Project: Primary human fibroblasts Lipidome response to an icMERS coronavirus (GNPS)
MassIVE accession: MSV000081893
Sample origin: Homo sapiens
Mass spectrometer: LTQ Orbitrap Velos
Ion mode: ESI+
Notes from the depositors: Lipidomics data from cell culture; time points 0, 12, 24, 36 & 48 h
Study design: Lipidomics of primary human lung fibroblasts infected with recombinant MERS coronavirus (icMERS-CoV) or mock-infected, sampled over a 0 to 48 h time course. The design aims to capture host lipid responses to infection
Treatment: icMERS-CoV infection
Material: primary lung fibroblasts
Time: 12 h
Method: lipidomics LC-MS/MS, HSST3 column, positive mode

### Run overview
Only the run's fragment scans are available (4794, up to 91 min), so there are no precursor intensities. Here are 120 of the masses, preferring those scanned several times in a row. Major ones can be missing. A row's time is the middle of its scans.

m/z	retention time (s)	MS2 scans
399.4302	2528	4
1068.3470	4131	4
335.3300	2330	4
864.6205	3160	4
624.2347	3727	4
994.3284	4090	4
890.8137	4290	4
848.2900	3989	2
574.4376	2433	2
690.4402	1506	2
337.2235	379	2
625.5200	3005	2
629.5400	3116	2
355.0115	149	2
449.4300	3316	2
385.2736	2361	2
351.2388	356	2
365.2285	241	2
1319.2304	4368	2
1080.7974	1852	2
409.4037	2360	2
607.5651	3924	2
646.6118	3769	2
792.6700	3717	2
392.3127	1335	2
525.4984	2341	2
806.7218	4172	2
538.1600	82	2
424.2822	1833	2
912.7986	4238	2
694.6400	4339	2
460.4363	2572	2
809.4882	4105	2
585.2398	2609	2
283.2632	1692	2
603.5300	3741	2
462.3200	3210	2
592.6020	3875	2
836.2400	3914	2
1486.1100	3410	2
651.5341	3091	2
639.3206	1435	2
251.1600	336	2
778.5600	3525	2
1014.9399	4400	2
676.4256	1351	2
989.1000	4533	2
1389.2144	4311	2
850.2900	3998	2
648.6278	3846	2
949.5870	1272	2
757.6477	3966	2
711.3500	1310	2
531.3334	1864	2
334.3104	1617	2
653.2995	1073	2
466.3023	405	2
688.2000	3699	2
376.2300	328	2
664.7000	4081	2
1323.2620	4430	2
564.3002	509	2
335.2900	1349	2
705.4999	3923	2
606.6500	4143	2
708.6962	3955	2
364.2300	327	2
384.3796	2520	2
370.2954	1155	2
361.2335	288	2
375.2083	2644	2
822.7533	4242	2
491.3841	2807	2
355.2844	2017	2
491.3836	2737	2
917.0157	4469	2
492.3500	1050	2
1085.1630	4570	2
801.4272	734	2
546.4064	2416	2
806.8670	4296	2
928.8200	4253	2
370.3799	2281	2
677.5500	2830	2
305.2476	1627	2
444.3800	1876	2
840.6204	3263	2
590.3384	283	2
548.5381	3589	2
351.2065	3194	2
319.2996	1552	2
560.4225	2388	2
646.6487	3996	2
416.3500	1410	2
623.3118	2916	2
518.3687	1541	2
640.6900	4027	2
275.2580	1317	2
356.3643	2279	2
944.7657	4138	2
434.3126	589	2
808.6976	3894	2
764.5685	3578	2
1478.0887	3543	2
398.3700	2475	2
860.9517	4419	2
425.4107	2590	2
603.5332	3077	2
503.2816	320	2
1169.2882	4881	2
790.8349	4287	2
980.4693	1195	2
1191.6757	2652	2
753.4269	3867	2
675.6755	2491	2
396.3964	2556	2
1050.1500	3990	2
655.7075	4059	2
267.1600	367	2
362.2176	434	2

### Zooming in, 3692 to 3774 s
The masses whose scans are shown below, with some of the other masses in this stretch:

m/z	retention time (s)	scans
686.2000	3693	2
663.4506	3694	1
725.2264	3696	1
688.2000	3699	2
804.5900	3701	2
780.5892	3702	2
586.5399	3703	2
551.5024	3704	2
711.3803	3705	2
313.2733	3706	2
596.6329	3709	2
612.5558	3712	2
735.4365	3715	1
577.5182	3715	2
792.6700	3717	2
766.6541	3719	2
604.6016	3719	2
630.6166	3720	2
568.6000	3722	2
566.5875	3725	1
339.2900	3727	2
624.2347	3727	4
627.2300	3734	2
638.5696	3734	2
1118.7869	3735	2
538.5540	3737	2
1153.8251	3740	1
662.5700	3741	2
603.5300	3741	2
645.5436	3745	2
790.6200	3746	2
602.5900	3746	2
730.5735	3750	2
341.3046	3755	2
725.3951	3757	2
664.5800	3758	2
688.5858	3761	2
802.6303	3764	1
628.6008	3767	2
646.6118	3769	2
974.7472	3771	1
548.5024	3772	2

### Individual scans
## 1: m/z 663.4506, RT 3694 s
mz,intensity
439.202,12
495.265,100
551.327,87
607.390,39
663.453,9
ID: Likely Tris(2,4-di-tert-butylphenyl)phosphate, CC(C)(C)c1ccc(OP(=O)(Oc2ccc(C(C)(C)C)cc2C(C)(C)C)Oc2ccc(C(C)(C)C)cc2C(C)(C)C)c(C(C)(C)C)c1 or a close isomer (C42H63O4P, [M+H]+). Likely class: Organic phosphoric acids and derivatives.
Possible structures for C42H63O4P [M+H]+ (probability): Tris(2,4-di-tert-butylphenyl)phosphate, CC(C)(C)c1ccc(OP(=O)(Oc2ccc(C(C)(C)C)cc2C(C)(C)C)Oc2ccc(C(C)(C)C)cc2C(C)(C)C)c(C(C)(C)C)c1 0.40; tris(3,5-ditert-butylphenyl) phosphate, CC(C)(C)c1cc(OP(=O)(Oc2cc(C(C)(C)C)cc(C(C)(C)C)c2)Oc2cc(C(C)(C)C)cc(C(C)(C)C)c2)cc(C(C)(C)C)c1 0.04; not listed 0.56
Annotated peaks: 439.202 = C26H32O4P+; 495.265 = C30H40O4P+; 551.327 = C34H48O4P+; 607.390 = C38H56O4P+ loss of C4H8; 663.453 = precursor

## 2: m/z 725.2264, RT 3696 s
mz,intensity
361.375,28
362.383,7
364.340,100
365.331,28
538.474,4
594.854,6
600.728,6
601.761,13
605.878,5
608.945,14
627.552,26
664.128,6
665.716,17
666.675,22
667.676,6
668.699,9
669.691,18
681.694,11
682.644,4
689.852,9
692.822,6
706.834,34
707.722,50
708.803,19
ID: Best ion formula, uncertain: C33H41O18+. Some main peaks are unassigned, so the spectrum may be mixed.

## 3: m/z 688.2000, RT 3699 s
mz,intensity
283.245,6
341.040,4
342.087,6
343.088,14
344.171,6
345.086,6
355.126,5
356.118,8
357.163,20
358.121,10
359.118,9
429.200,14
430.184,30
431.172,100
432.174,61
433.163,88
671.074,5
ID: Ranked ion formulas (unconfirmed): C36H34NO13+, score 0.10.

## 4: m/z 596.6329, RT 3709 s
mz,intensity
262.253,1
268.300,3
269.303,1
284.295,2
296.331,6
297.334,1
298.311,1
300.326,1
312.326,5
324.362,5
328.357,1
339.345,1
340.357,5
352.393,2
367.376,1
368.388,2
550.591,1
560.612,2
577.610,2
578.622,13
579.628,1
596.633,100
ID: Ion C39H82NO2+, likely [M+H]+ of C39H81NO2; structure open.
Annotated peaks: 268.300 = C18H38N+; 284.295 = C18H38NO+; 296.331 = C20H42N+; 298.311 = C19H40NO+; 300.326 = C19H42NO+; 312.326 = C20H42NO+; 324.362 = C22H46N+; 328.357 = C21H46NO+; 340.357 = C22H46NO+; 352.393 = C24H50N+; 368.388 = C24H50NO+; 550.591 = C37H76NO+ loss of C2H6O; 560.612 = C39H78N+ loss of 2 H2O; 578.622 = C39H80NO+ loss of H2O; 596.633 = precursor

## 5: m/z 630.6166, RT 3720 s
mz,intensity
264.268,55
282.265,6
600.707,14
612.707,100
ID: Level 3: Cer 18:1;O2/24:1 | C42H81NO3 | [M+H-H2O]+.
Annotated peaks: 264.268 = C18H34N+

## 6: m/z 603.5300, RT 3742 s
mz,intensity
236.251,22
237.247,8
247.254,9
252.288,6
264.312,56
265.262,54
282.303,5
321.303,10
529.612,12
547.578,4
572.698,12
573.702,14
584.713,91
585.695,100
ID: Best ion formula, uncertain: C39H71O4+. This scan alone may not settle the call. Some main peaks are unassigned, so the spectrum may be mixed.

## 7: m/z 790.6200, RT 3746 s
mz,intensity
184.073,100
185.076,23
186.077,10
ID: Best ion formula, uncertain: C44H87NO8P+. The selected precursor is its M+2 isotope peak.

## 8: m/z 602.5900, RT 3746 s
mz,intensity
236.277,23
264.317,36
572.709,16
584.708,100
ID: Ion formula C40H76NO2+; adduct and structure open. This scan alone may not settle the call. Some main peaks are unassigned, so the spectrum may be mixed.

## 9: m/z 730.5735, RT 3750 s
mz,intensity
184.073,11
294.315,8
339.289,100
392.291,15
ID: Ion formula C41H81NO7P+; adduct and structure open. Likely class: Glycerophospholipids.
Annotated peaks: 184.073 = C5H15NO4P+; 294.315 = C20H40N+; 339.289 = C21H39O3+

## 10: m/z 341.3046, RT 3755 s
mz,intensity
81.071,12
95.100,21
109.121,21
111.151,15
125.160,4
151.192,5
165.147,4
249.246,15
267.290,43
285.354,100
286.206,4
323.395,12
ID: Ion formula C21H41O3+; adduct and structure open. This scan alone may not settle the call.

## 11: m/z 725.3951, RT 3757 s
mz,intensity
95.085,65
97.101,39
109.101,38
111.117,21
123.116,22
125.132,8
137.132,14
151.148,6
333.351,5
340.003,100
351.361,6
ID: Fragments with one fitting formula: 151.148 C11H19+, 137.132 C10H17+, 125.132 C9H17+, 123.116 C9H15+, 111.117 C8H15+, 109.101 C8H13+, 97.101 C7H13+, 95.085 C7H11+.

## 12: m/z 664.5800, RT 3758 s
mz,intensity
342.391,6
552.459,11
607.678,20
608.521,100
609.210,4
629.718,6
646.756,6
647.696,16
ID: Reads as inorganic or metal-containing ion.

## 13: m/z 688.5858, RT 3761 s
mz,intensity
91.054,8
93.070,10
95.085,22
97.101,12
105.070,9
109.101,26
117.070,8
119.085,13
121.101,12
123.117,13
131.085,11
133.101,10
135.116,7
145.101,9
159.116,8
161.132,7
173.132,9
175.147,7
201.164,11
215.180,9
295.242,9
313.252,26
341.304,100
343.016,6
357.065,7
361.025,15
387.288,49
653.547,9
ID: The fragments point to diacylglycerol: DG 18:0_22:5, C43H74O5, [M+NH4]+.
Annotated peaks: 91.054 = C7H7+; 93.070 = C7H9+; 95.085 = C7H11+; 97.101 = C7H13+; 105.070 = C8H9+; 109.101 = C8H13+; 117.070 = C9H9+; 119.085 = C9H11+; 121.101 = C9H13+; 123.117 = C9H15+; 131.085 = C10H11+; 133.101 = C10H13+; 135.116 = C10H15+; 145.101 = C11H13+; 159.116 = C12H15+; 161.132 = C12H17+; 173.132 = C13H17+; 175.147 = C13H19+; 201.164 = C15H21+; 215.180 = C16H23+; 295.242 = C22H31+; 313.252 = C22H33O+; 341.304 = C21H41O3+; 387.288 = C25H39O3+; 653.547 = C43H73O4+ loss of H2O + NH3

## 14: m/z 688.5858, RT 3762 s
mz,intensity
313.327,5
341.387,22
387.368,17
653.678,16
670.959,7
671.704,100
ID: Ion formula C43H78NO5+; adduct and structure open. This scan alone may not settle the call. Some main peaks are unassigned, so the spectrum may be mixed.

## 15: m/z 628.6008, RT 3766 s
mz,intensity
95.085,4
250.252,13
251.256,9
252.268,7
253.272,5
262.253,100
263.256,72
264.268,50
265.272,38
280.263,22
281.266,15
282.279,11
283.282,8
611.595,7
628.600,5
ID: Level 3: Cer 42:3;O2 | C42H79NO3 | [M+H-H2O]+.
Annotated peaks: 95.085 = C7H11+; 250.252 = C17H32N+; 252.268 = C17H34N+; 262.253 = C18H32N+; 264.268 = C18H34N+; 280.263 = C18H34NO+; 282.279 = C18H36NO+; 628.600 = precursor

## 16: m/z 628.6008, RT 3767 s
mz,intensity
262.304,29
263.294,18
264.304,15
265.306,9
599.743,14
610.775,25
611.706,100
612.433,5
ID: Ion formula C42H78NO2+; adduct and structure open. This scan alone may not settle the call. Some main peaks are unassigned, so the spectrum may be mixed.

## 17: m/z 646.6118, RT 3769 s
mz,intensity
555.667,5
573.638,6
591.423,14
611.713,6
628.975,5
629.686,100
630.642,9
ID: Best ion formula, uncertain: C42H80NO3+. This scan alone may not settle the call. Some main peaks are unassigned, so the spectrum may be mixed.

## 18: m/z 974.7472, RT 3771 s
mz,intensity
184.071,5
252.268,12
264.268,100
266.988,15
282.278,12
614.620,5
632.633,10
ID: Ion C54H104NO13+, likely [M+H]+ of C54H103NO13; structure open. Likely class: Sphingolipids.
Possible structures for C54H103NO13 [M+H]+ (probability): CCCCCCCCCCCCCC=CC(O)C(COC1OC(CO)C(O)C(O)C1OC1OC(CO)C(O)C(O)C1O)NC(=O)CCCCCCCCCCCCCCCCCCCCCCC 0.13; CCCCCCCCCCCCCC=CC(O)C(COC1OC(CO)C(O)C(OC2OC(CO)C(O)C(O)C2O)C1O)NC(=O)CCCCCCCCCCCCCCCCCCCCCCC 0.12; not listed 0.75
Annotated peaks: 252.268 = C17H34N+; 264.268 = C18H34N+; 282.278 = C18H36NO+; 614.620 = C42H80NO+; 632.633 = C42H82NO2+

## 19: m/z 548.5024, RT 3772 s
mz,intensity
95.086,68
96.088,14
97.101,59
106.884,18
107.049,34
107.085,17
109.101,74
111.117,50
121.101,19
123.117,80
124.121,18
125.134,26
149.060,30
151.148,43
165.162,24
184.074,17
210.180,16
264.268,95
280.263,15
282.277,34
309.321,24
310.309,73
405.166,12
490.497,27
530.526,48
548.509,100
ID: Reads as inorganic or metal-containing ion. This scan alone may not settle the call.

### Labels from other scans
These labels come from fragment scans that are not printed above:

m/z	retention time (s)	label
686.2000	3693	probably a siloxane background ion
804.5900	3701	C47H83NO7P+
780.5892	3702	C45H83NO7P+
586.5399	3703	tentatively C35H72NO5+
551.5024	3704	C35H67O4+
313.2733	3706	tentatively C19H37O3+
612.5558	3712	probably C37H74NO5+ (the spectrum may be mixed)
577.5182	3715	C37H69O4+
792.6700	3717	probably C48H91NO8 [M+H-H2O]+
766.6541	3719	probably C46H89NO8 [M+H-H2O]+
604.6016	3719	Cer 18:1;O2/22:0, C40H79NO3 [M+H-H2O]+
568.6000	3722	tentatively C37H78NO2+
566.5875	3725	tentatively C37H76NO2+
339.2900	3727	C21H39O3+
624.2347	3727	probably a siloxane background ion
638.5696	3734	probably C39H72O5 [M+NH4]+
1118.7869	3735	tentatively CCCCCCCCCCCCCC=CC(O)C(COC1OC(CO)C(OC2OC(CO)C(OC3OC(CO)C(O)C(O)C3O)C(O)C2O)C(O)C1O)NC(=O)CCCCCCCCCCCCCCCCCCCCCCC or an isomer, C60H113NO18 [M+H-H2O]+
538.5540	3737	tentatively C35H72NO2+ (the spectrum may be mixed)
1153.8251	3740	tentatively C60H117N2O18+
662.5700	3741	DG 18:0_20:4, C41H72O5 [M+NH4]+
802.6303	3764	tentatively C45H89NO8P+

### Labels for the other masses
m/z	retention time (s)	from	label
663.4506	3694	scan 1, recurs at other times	likely Tris(2,4-di-tert-butylphenyl)phosphate or an isomer, C42H63O4P [M+H]+, usually a lab contaminant (perhaps background, or a peak's tail)
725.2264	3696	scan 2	tentatively C33H41O18+ (the spectrum may be mixed)
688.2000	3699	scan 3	no label
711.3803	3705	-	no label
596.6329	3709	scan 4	probably C39H81NO2 [M+H]+
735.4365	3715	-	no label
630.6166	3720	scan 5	Cer 18:1;O2/24:1, C42H81NO3 [M+H-H2O]+
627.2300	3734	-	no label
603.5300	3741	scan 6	tentatively C39H71O4+ (the spectrum may be mixed)
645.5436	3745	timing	probably [M+H]+ of the molecule that gives 662.5700 (DG 18:0_20:4)
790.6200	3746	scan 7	perhaps an isotope peak of C44H87NO8P+
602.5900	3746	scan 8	probably C40H76NO2+ (the spectrum may be mixed)
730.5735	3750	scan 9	C41H81NO7P+
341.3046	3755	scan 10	probably C21H41O3+
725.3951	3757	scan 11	no label
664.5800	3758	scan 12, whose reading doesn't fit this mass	no label
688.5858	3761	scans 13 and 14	DG 18:0_22:5, C43H74O5 [M+NH4]+
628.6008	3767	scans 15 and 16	Cer 42:3;O2, C42H79NO3 [M+H-H2O]+
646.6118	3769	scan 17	tentatively C42H80NO3+ (the spectrum may be mixed)
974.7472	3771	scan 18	probably C54H103NO13 [M+H]+
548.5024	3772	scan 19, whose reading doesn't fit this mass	no label

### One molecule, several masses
- At 3741 s, 2 masses probably come from one molecule, DG 18:0_20:4 (C41H72O5): 662.5700 [M+NH4]+ and 645.5436 [M+H]+.